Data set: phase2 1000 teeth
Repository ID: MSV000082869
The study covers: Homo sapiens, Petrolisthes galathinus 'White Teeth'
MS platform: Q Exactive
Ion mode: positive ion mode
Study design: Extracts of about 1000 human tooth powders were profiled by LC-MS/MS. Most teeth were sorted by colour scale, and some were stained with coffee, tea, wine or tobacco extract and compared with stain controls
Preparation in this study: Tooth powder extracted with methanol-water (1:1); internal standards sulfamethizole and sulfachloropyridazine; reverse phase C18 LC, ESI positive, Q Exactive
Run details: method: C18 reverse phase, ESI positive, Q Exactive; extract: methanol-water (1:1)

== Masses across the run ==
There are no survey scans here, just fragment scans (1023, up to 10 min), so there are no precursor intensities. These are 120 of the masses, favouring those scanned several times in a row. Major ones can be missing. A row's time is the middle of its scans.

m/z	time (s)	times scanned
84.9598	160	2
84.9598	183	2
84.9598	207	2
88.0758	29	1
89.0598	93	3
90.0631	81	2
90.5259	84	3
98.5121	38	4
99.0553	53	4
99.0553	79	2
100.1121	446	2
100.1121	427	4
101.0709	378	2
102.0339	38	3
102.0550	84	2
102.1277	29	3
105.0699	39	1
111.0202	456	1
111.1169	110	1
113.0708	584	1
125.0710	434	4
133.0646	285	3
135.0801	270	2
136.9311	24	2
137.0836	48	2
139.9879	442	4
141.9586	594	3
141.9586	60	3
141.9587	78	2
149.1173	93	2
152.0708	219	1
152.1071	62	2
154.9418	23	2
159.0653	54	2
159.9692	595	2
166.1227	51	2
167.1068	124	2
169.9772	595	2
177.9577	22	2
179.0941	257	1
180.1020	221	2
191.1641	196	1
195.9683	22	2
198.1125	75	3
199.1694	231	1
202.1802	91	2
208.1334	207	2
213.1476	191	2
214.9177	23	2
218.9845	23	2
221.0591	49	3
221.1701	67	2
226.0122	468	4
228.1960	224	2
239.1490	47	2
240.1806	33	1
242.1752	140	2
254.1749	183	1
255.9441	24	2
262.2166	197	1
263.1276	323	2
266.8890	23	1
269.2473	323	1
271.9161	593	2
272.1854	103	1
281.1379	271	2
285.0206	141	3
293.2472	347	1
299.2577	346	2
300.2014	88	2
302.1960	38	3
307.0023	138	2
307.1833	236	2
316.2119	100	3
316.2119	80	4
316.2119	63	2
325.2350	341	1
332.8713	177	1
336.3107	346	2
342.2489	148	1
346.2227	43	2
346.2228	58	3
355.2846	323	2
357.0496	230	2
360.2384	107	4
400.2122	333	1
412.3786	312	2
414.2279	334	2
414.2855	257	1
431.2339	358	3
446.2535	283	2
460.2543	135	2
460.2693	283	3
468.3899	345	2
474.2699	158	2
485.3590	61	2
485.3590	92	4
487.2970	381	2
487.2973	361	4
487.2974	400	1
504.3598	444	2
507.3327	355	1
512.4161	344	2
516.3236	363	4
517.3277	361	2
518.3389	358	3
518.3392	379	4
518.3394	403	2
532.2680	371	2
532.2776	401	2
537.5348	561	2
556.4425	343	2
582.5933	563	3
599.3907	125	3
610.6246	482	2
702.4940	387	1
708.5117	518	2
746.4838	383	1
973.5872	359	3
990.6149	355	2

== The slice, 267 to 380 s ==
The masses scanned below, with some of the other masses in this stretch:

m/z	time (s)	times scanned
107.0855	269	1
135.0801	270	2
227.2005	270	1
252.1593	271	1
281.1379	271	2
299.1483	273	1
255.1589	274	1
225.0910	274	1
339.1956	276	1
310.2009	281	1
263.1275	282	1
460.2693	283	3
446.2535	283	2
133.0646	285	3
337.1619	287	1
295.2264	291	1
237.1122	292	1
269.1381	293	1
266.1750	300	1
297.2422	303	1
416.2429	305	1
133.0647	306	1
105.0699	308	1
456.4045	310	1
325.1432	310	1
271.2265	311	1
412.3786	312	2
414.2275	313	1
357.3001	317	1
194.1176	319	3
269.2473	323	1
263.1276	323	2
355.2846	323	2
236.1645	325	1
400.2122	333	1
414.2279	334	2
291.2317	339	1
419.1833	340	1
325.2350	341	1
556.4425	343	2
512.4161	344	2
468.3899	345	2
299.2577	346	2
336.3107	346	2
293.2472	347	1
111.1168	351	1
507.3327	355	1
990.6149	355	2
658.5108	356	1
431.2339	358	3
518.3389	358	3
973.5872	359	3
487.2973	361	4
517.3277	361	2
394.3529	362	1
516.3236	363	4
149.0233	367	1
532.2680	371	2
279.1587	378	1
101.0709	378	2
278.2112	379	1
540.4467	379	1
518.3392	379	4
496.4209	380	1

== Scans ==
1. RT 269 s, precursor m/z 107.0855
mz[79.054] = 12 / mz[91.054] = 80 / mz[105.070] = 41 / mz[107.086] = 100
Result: Composition C8H11+; not identified further. Confidence 1.00.
Fragment ions: m/z 107.086 precursor; m/z 91.054 C7H7+ (loss of CH4); m/z 79.054 C6H7+ (loss of C2H4)
Chance of each structure for C8H12O [M+H-H2O]+: 7% 2,5-dimethylcyclohexa-2,4-dien-1-ol, CC1=CC=C(C)C(O)C1; 6% 1,5-dimethylcyclohexa-2,4-dien-1-ol, CC1=CC=CC(C)(O)C1; 5% 1,4-dimethylcyclohexa-2,4-dien-1-ol, CC1=CCC(C)(O)C=C1; 82% something else

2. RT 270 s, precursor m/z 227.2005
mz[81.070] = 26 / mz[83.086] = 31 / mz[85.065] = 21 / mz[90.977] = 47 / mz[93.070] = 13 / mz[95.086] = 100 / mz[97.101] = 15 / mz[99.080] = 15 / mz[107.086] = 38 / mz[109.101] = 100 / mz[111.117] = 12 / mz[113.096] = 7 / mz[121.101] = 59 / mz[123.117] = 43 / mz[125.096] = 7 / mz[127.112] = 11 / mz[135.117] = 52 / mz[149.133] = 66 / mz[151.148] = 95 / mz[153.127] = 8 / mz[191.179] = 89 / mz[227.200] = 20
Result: Composition C14H27O2+; not identified further. Confidence 1.00.
Fragment ions: m/z 227.200 precursor; m/z 191.179 C14H23+ (loss of 2 H2O); m/z 153.127 C10H17O+ (loss of C4H10O); m/z 151.148 C11H19+ (loss of C3H8O2); m/z 149.133 C11H17+; m/z 127.112 C8H15O+; m/z 125.096 C8H13O+; m/z 123.117 C9H15+; m/z 121.101 C9H13+; m/z 113.096 C7H13O+; m/z 111.117 C8H15+; m/z 109.101 C8H13+; m/z 107.086 C8H11+; m/z 99.080 C6H11O+; m/z 97.101 C7H13+; m/z 95.086 C7H11+; m/z 93.070 C7H9+; m/z 85.065 C5H9O+; m/z 83.086 C6H11+; m/z 81.070 C6H9+

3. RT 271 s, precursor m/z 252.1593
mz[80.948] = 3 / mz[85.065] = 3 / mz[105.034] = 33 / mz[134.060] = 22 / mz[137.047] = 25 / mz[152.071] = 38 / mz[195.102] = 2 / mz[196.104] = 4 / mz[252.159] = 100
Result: C14H22NO3+; most likely C14H21NO3 as [M+H]+. No structure assigned. Confidence 0.98.
Fragment ions: m/z 252.159 precursor; m/z 195.102 C11H15O3+ (loss of C3H7N); m/z 152.071 C8H10NO2+; m/z 137.047 C7H7NO2+•; m/z 134.060 C8H8NO+; m/z 105.034 C7H5O+; m/z 85.065 C5H9O+
Chance of each structure for C14H21NO3 [M+H]+: 45% 2-butoxyethyl 4-(methylamino)benzoate, CCCCOCCOC(=O)c1ccc(NC)cc1; 7% 2-(2-methylpropoxy)ethyl 4-(methylamino)benzoate, CNc1ccc(C(=O)OCCOCC(C)C)cc1; 4% 2-[(2-methylpropan-2-yl)oxy]ethyl 4-(methylamino)benzoate, CNc1ccc(C(=O)OCCOC(C)(C)C)cc1; 44% something else

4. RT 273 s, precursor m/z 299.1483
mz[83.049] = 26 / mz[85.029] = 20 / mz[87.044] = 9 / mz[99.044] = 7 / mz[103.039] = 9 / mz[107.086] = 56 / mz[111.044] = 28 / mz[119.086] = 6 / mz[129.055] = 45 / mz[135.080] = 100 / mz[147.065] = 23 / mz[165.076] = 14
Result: C15H23O6+; most likely C15H22O6 as [M+H]+. No structure assigned. Confidence 0.98.
Fragment ions: m/z 165.076 C6H13O5+; m/z 147.065 C6H11O4+; m/z 135.080 C9H11O+; m/z 129.055 C6H9O3+; m/z 119.086 C9H11+; m/z 111.044 C6H7O2+; m/z 107.086 C8H11+; m/z 103.039 C4H7O3+; m/z 99.044 C5H7O2+; m/z 87.044 C4H7O2+; m/z 85.029 C4H5O2+; m/z 83.049 C5H7O+
Chance of each structure for C15H22O6 [M+H]+: 11% Cc1ccc(C2OCC(O)C(C(O)C(O)CO)O2)cc1C; 8% Cc1ccc(C2OC(CO)C(O)C(C(O)CO)O2)cc1C; 6% Cc1ccc(C2OCC(O)C(C(O)C(O)CO)O2)c(C)c1; 75% something else

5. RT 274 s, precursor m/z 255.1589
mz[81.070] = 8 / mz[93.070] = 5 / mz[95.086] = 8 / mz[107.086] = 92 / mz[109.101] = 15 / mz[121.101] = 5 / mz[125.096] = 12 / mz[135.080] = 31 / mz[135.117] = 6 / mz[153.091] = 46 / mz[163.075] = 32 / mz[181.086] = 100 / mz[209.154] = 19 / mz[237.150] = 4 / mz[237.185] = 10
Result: Composition C14H23O4+; not identified further. Confidence 1.00.
Fragment ions: m/z 237.150 C14H21O3+ (loss of H2O); m/z 209.154 C13H21O2+ (loss of CH2O2); m/z 181.086 C10H13O3+ (loss of C4H10O); m/z 153.091 C9H13O2+; m/z 135.117 C10H15+; m/z 135.080 C9H11O+; m/z 125.096 C8H13O+; m/z 121.101 C9H13+; m/z 109.101 C8H13+; m/z 107.086 C8H11+; m/z 95.086 C7H11+; m/z 93.070 C7H9+; m/z 81.070 C6H9+

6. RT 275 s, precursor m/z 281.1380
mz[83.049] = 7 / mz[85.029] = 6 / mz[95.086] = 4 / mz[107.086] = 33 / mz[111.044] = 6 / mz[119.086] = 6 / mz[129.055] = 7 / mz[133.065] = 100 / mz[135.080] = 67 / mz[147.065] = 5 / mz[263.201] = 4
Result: Composition C15H21O5+; not identified further. Confidence 0.99.
Fragment ions: m/z 147.065 C6H11O4+; m/z 135.080 C9H11O+; m/z 133.065 C9H9O+; m/z 129.055 C6H9O3+; m/z 119.086 C9H11+; m/z 111.044 C6H7O2+; m/z 107.086 C8H11+; m/z 95.086 C7H11+; m/z 85.029 C4H5O2+; m/z 83.049 C5H7O+

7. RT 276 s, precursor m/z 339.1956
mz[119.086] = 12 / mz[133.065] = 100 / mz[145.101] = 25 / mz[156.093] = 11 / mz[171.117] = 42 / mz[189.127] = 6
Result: Composition C22H27O3+; not identified further. Confidence 1.00.
Fragment ions: m/z 189.127 C13H17O+; m/z 171.117 C13H15+; m/z 156.093 C12H12+•; m/z 145.101 C11H13+; m/z 133.065 C9H9O+; m/z 119.086 C9H11+

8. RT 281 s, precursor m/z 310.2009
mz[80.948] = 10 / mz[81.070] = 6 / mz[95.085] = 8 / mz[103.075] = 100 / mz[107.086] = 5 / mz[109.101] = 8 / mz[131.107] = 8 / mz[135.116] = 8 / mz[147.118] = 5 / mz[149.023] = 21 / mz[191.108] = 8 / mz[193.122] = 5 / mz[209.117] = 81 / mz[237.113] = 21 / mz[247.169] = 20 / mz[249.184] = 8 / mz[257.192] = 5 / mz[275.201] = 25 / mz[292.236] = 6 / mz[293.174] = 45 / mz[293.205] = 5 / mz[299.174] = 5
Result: C17H28NO4+; most likely C17H24O4 as [M+NH4]+. No structure assigned. Confidence 0.85.
Fragment ions: m/z 293.174 C17H25O4+ (loss of NH3); m/z 249.184 C16H25O2+ (loss of CH3NO2); m/z 247.169 C16H23O2+ (loss of CH5NO2); m/z 237.113 C13H17O4+ (loss of C4H11N); m/z 209.117 C12H17O3+; m/z 193.122 C12H17O2+; m/z 191.108 C12H15O2+; m/z 149.023 C8H5O3+; m/z 147.118 C11H15+; m/z 135.116 C10H15+; m/z 131.107 C7H15O2+; m/z 109.101 C8H13+; m/z 107.086 C8H11+; m/z 103.075 C5H11O2+; m/z 95.085 C7H11+; m/z 81.070 C6H9+

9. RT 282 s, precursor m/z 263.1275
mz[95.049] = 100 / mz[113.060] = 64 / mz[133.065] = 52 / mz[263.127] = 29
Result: Composition C15H19O4+; not identified further. Confidence 1.00.
Fragment ions: m/z 263.127 precursor; m/z 133.065 C9H9O+; m/z 113.060 C6H9O2+; m/z 95.049 C6H7O+

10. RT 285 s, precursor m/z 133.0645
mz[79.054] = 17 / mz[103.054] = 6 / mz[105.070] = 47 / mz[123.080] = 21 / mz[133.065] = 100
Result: Composition C9H9O+; not identified further. Confidence 1.00.
Fragment ions: m/z 133.065 precursor; m/z 105.070 C8H9+ (loss of CO); m/z 103.054 C8H7+ (loss of CH2O); m/z 79.054 C6H7+ (loss of C3H2O)

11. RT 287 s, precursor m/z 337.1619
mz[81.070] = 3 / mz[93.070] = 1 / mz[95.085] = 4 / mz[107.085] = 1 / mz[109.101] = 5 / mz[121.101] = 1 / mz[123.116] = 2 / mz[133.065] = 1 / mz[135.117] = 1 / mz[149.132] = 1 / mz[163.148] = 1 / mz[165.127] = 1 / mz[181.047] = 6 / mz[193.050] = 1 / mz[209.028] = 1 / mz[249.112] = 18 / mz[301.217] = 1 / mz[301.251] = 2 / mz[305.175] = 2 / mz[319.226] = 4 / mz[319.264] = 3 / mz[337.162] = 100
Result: Ion formula probably C16H26NaO6+. Confidence 0.59.
Fragment ions: m/z 337.162 precursor; m/z 249.112 C14H17O4+; m/z 181.047 C7H10NaO4+; m/z 165.127 C11H17O+; m/z 163.148 C12H19+; m/z 149.132 C11H17+; m/z 135.117 C10H15+; m/z 133.065 C9H9O+; m/z 123.116 C9H15+; m/z 121.101 C9H13+; m/z 109.101 C8H13+; m/z 107.085 C8H11+; m/z 95.085 C7H11+; m/z 93.070 C7H9+; m/z 81.070 C6H9+

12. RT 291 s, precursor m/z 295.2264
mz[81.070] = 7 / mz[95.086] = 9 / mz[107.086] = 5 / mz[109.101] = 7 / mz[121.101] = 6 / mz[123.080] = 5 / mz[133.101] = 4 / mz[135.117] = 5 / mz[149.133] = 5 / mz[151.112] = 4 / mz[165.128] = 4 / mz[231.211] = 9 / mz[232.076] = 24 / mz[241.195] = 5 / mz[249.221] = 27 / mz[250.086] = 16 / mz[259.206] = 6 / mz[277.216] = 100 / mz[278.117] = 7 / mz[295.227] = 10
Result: C18H31O3+; most likely C18H30O3 as [M+H]+. No structure assigned. Confidence 0.86.
Fragment ions: m/z 295.227 precursor; m/z 277.216 C18H29O2+ (loss of H2O); m/z 259.206 C18H27O+ (loss of 2 H2O); m/z 249.221 C17H29O+ (loss of CH2O2); m/z 241.195 C18H25+ (loss of 3 H2O); m/z 231.211 C17H27+ (loss of CH2O2 + H2O); m/z 165.128 C11H17O+; m/z 151.112 C10H15O+; m/z 149.133 C11H17+; m/z 135.117 C10H15+; m/z 133.101 C10H13+; m/z 123.080 C8H11O+; m/z 121.101 C9H13+; m/z 109.101 C8H13+; m/z 107.086 C8H11+; m/z 95.086 C7H11+; m/z 81.070 C6H9+
Chance of each structure for C18H30O3 [M+H]+: 8% 13-(3-oxocyclopenten-1-yl)tridecanoic acid, O=C(O)CCCCCCCCCCCCC1=CC(=O)CC1; 4% CCCCCC1=C(CCCCCCCC(=O)O)CCC1=O (in silico); 4% 8-((1R,5S)-2-oxo-5-pentylcyclopent-3-en-1-yl)octanoic acid, CCCCCC1C=CC(=O)C1CCCCCCCC(=O)O; 84% something else

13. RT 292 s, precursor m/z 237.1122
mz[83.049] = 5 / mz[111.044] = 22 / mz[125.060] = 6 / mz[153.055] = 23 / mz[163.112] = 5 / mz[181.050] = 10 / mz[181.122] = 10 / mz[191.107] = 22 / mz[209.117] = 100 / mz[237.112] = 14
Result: Composition C13H17O4+; not identified further. Confidence 0.99.
Fragment ions: m/z 237.112 precursor; m/z 209.117 C12H17O3+ (loss of CO); m/z 191.107 C12H15O2+ (loss of CH2O2); m/z 181.122 C11H17O2+ (loss of C2O2); m/z 181.050 C9H9O4+ (loss of C4H8); m/z 163.112 C11H15O+ (loss of C2H2O3); m/z 153.055 C8H9O3+ (loss of C5H8O); m/z 125.060 C7H9O2+; m/z 111.044 C6H7O2+; m/z 83.049 C5H7O+

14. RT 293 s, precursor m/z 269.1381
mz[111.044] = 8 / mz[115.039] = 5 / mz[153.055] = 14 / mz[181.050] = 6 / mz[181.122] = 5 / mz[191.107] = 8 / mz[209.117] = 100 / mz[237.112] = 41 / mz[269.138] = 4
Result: Composition C14H21O5+; not identified further. Confidence 1.00.
Fragment ions: m/z 269.138 precursor; m/z 237.112 C13H17O4+ (loss of CH4O); m/z 209.117 C12H17O3+ (loss of C2H4O2); m/z 191.107 C12H15O2+ (loss of C2H6O3); m/z 181.122 C11H17O2+ (loss of C3H4O3); m/z 181.050 C9H9O4+ (loss of C5H12O); m/z 153.055 C8H9O3+; m/z 115.039 C5H7O3+; m/z 111.044 C6H7O2+

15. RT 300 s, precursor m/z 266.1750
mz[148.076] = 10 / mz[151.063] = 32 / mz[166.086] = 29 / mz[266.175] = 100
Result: C15H24NO3+; most likely C15H23NO3 as [M+H]+. No structure assigned. Confidence 1.00.
Fragment ions: m/z 266.175 precursor; m/z 166.086 C9H12NO2+; m/z 151.063 C8H9NO2+•; m/z 148.076 C9H10NO+
Chance of each structure for C15H23NO3 [M+H]+: 46% 2-butoxyethyl 4-(dimethylamino)benzoate, CCCCOCCOC(=O)c1ccc(N(C)C)cc1; 23% 6-hydroxyhexyl 4-(dimethylamino)benzoate, CN(C)c1ccc(C(=O)OCCCCCCO)cc1; 31% something else

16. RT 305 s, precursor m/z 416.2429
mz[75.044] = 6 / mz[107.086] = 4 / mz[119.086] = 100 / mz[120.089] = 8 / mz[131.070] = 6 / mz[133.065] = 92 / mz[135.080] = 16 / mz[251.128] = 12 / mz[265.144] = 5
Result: C24H34NO5+; most likely C24H30O5 as [M+NH4]+. No structure assigned. Confidence 0.97.
Fragment ions: m/z 265.144 C15H21O4+; m/z 251.128 C14H19O4+; m/z 135.080 C9H11O+; m/z 133.065 C9H9O+; m/z 131.070 C6H11O3+; m/z 119.086 C9H11+; m/z 107.086 C8H11+; m/z 75.044 C3H7O2+

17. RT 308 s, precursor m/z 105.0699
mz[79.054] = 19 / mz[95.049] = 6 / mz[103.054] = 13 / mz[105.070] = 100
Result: Composition C8H9+; not identified further. Confidence 1.00.
Fragment ions: m/z 105.070 precursor; m/z 79.054 C6H7+ (loss of C2H2)

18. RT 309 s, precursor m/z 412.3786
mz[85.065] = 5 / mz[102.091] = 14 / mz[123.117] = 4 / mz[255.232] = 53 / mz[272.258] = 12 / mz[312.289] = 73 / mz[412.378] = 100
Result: C25H50NO3+; most likely C25H49NO3 as [M+H]+. No structure assigned. Confidence 0.90.
Fragment ions: m/z 412.378 precursor; m/z 312.289 C19H38NO2+; m/z 272.258 C16H34NO2+; m/z 255.232 C16H31O2+; m/z 123.117 C9H15+; m/z 102.091 C5H12NO+; m/z 85.065 C5H9O+
Chance of each structure for C25H49NO3 [M+H]+: 18% CCCCCCCCCCCCCC(=O)OCCN1C(C)(C)CC(O)CC1(C)C (in silico); 82% something else

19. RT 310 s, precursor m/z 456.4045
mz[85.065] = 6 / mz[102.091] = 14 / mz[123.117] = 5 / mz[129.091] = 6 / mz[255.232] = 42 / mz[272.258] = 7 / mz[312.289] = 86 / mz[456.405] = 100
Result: Composition C27H54NO4+; not identified further. Confidence 0.99.
Fragment ions: m/z 456.405 precursor; m/z 312.289 C19H38NO2+; m/z 272.258 C16H34NO2+; m/z 255.232 C16H31O2+; m/z 129.091 C7H13O2+; m/z 123.117 C9H15+; m/z 102.091 C5H12NO+; m/z 85.065 C5H9O+

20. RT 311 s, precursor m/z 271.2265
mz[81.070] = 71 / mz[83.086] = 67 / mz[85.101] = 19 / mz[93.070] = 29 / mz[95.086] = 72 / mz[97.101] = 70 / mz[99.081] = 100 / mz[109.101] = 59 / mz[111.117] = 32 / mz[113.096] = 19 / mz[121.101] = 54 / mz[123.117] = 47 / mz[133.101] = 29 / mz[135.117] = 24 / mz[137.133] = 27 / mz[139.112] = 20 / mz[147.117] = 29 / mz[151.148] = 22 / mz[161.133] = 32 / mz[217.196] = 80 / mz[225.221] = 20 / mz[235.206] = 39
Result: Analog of 12-Hydroxy lauric acid (O=C(O)CCCCCCCCCCCO); mass difference +54.0470, +C4H6. Ion C16H31O3+, neutral C16H30O3. Treat the relationship as a lead only.
Fragment ions: m/z 235.206 C16H27O+ (loss of 2 H2O); m/z 217.196 C16H25+ (loss of 3 H2O); m/z 151.148 C11H19+; m/z 147.117 C11H15+; m/z 139.112 C9H15O+; m/z 137.133 C10H17+; m/z 135.117 C10H15+; m/z 133.101 C10H13+; m/z 123.117 C9H15+; m/z 121.101 C9H13+; m/z 113.096 C7H13O+; m/z 111.117 C8H15+; m/z 109.101 C8H13+; m/z 99.081 C6H11O+; m/z 97.101 C7H13+; m/z 95.086 C7H11+; m/z 93.070 C7H9+; m/z 85.101 C6H13+; m/z 83.086 C6H11+; m/z 81.070 C6H9+

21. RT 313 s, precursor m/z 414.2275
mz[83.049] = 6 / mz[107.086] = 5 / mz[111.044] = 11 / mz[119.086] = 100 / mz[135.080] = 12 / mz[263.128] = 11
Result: Composition C24H32NO5+; not identified further. Confidence 0.96.
Fragment ions: m/z 263.128 C15H19O4+; m/z 135.080 C9H11O+; m/z 119.086 C9H11+; m/z 111.044 C6H7O2+; m/z 107.086 C8H11+; m/z 83.049 C5H7O+

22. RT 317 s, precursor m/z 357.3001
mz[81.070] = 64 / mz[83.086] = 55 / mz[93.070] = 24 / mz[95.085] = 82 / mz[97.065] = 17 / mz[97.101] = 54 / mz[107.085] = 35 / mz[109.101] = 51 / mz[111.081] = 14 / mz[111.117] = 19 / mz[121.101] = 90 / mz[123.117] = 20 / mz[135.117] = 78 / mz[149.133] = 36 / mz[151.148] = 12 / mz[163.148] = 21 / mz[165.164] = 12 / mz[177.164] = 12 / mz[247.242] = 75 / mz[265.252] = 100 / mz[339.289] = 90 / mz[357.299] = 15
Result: C21H40O4, seen as [M+H]+: MG 18:1. The chain is known only by its carbons and double bonds.
Fragment ions: m/z 357.299 precursor; m/z 339.289 C21H39O3+ (loss of H2O); m/z 265.252 C18H33O+ (loss of C3H8O3); m/z 247.242 C18H31+; m/z 177.164 C13H21+; m/z 165.164 C12H21+; m/z 163.148 C12H19+; m/z 151.148 C11H19+; m/z 149.133 C11H17+; m/z 135.117 C10H15+; m/z 123.117 C9H15+; m/z 121.101 C9H13+; m/z 111.117 C8H15+; m/z 111.081 C7H11O+; m/z 109.101 C8H13+; m/z 107.085 C8H11+; m/z 97.101 C7H13+; m/z 97.065 C6H9O+; m/z 95.085 C7H11+; m/z 93.070 C7H9+; m/z 83.086 C6H11+; m/z 81.070 C6H9+

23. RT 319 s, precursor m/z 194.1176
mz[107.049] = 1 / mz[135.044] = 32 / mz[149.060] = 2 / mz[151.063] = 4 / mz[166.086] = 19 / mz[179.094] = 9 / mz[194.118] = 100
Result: Composition C11H16NO2+; not identified further. Confidence 1.00.
Fragment ions: m/z 194.118 precursor; m/z 179.094 C10H13NO2+•; m/z 166.086 C9H12NO2+ (loss of C2H4); m/z 151.063 C8H9NO2+•; m/z 149.060 C9H9O2+ (loss of C2H7N); m/z 135.044 C8H7O2+ (loss of C3H9N); m/z 107.049 C7H7O+ (loss of C4H9NO)
Chance of each structure: 24% Ethyl 4-(dimethylamino)benzoate, CCOC(=O)c1ccc(N(C)C)cc1 as [M+H]+; 7% 2-ethoxy-4-[1-hydroxy-2-(methylamino)ethyl]phenol, CCOc1cc(C(O)CNC)ccc1O as [M+H-H2O]+; 69% something else

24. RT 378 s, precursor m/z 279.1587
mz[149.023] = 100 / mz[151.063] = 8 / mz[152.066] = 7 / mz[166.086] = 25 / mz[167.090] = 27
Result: Tentatively Dibutyl phthalate, CCCCOC(=O)c1ccccc1C(=O)OCCCC or a related isomer (C16H22O4, [M+H]+). Confidence 0.52.
Fragment ions: m/z 149.023 C8H5O3+

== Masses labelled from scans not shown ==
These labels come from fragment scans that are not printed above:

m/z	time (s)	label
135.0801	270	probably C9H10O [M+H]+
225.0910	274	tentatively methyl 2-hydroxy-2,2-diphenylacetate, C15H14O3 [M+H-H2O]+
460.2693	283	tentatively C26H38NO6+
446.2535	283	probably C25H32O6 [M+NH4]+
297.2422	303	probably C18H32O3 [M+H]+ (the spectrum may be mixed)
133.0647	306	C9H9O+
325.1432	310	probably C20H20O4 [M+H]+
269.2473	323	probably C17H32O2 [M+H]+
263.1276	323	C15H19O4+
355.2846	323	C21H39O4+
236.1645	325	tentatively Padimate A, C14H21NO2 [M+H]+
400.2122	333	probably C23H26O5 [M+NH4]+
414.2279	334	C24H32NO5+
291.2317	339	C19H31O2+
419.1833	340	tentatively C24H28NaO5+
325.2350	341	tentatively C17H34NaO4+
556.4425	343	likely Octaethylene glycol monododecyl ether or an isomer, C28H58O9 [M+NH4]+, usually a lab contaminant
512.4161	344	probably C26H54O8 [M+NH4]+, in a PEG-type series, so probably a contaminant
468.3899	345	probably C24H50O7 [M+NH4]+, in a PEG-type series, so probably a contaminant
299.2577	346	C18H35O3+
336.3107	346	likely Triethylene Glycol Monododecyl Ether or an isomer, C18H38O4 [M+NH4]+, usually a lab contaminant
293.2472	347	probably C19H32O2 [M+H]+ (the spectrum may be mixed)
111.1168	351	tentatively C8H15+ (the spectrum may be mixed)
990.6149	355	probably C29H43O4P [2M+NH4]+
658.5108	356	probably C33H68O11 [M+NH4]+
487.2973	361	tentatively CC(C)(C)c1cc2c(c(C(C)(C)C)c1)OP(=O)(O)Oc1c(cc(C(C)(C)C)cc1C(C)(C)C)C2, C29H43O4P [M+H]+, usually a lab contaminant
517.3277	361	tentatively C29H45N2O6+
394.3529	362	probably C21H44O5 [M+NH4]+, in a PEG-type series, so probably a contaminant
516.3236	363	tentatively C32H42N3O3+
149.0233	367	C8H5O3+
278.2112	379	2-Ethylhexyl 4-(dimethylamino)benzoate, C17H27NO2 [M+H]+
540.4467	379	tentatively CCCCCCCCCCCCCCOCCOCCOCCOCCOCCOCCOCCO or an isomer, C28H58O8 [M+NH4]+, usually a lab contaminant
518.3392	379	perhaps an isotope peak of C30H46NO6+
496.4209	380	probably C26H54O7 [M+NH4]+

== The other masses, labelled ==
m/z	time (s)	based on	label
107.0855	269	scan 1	C8H11+
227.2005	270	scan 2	C14H27O2+
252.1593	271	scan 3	probably C14H21NO3 [M+H]+
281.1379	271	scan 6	C15H21O5+
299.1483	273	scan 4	probably C15H22O6 [M+H]+
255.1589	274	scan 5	C14H23O4+
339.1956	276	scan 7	C22H27O3+
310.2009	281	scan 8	probably C17H24O4 [M+NH4]+
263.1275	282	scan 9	C15H19O4+
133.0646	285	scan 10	C9H9O+
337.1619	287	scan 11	tentatively C16H26NaO6+
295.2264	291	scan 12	probably C18H30O3 [M+H]+
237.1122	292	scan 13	C13H17O4+
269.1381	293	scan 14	C14H21O5+
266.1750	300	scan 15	probably C15H23NO3 [M+H]+
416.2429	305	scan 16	probably C24H30O5 [M+NH4]+
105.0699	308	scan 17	C8H9+
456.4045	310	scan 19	C27H54NO4+
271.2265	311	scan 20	C16H31O3+
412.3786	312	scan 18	probably C25H49NO3 [M+H]+
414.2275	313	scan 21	C24H32NO5+
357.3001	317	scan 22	putatively MG 18:1, C21H40O4 [M+H]+
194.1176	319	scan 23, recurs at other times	C11H16NO2+ (perhaps background, or a peak's tail)
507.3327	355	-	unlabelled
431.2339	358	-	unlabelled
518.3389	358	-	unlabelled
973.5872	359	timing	probably [2M+H]+ of the molecule that gives 487.2973 (C29H43O4P), usually a lab contaminant
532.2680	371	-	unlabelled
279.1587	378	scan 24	tentatively Dibutyl phthalate or an isomer, C16H22O4 [M+H]+, usually a lab contaminant
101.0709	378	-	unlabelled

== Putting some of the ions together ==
- At 361 s, 2 masses probably come from one molecule, tentatively CC(C)(C)c1cc2c(c(C(C)(C)C)c1)OP(=O)(O)Oc1c(cc(C(C)(C)C)cc1C(C)(C)C)C2 (C29H43O4P), usually a lab contaminant: 487.2973 [M+H]+ and 973.5872 [2M+H]+.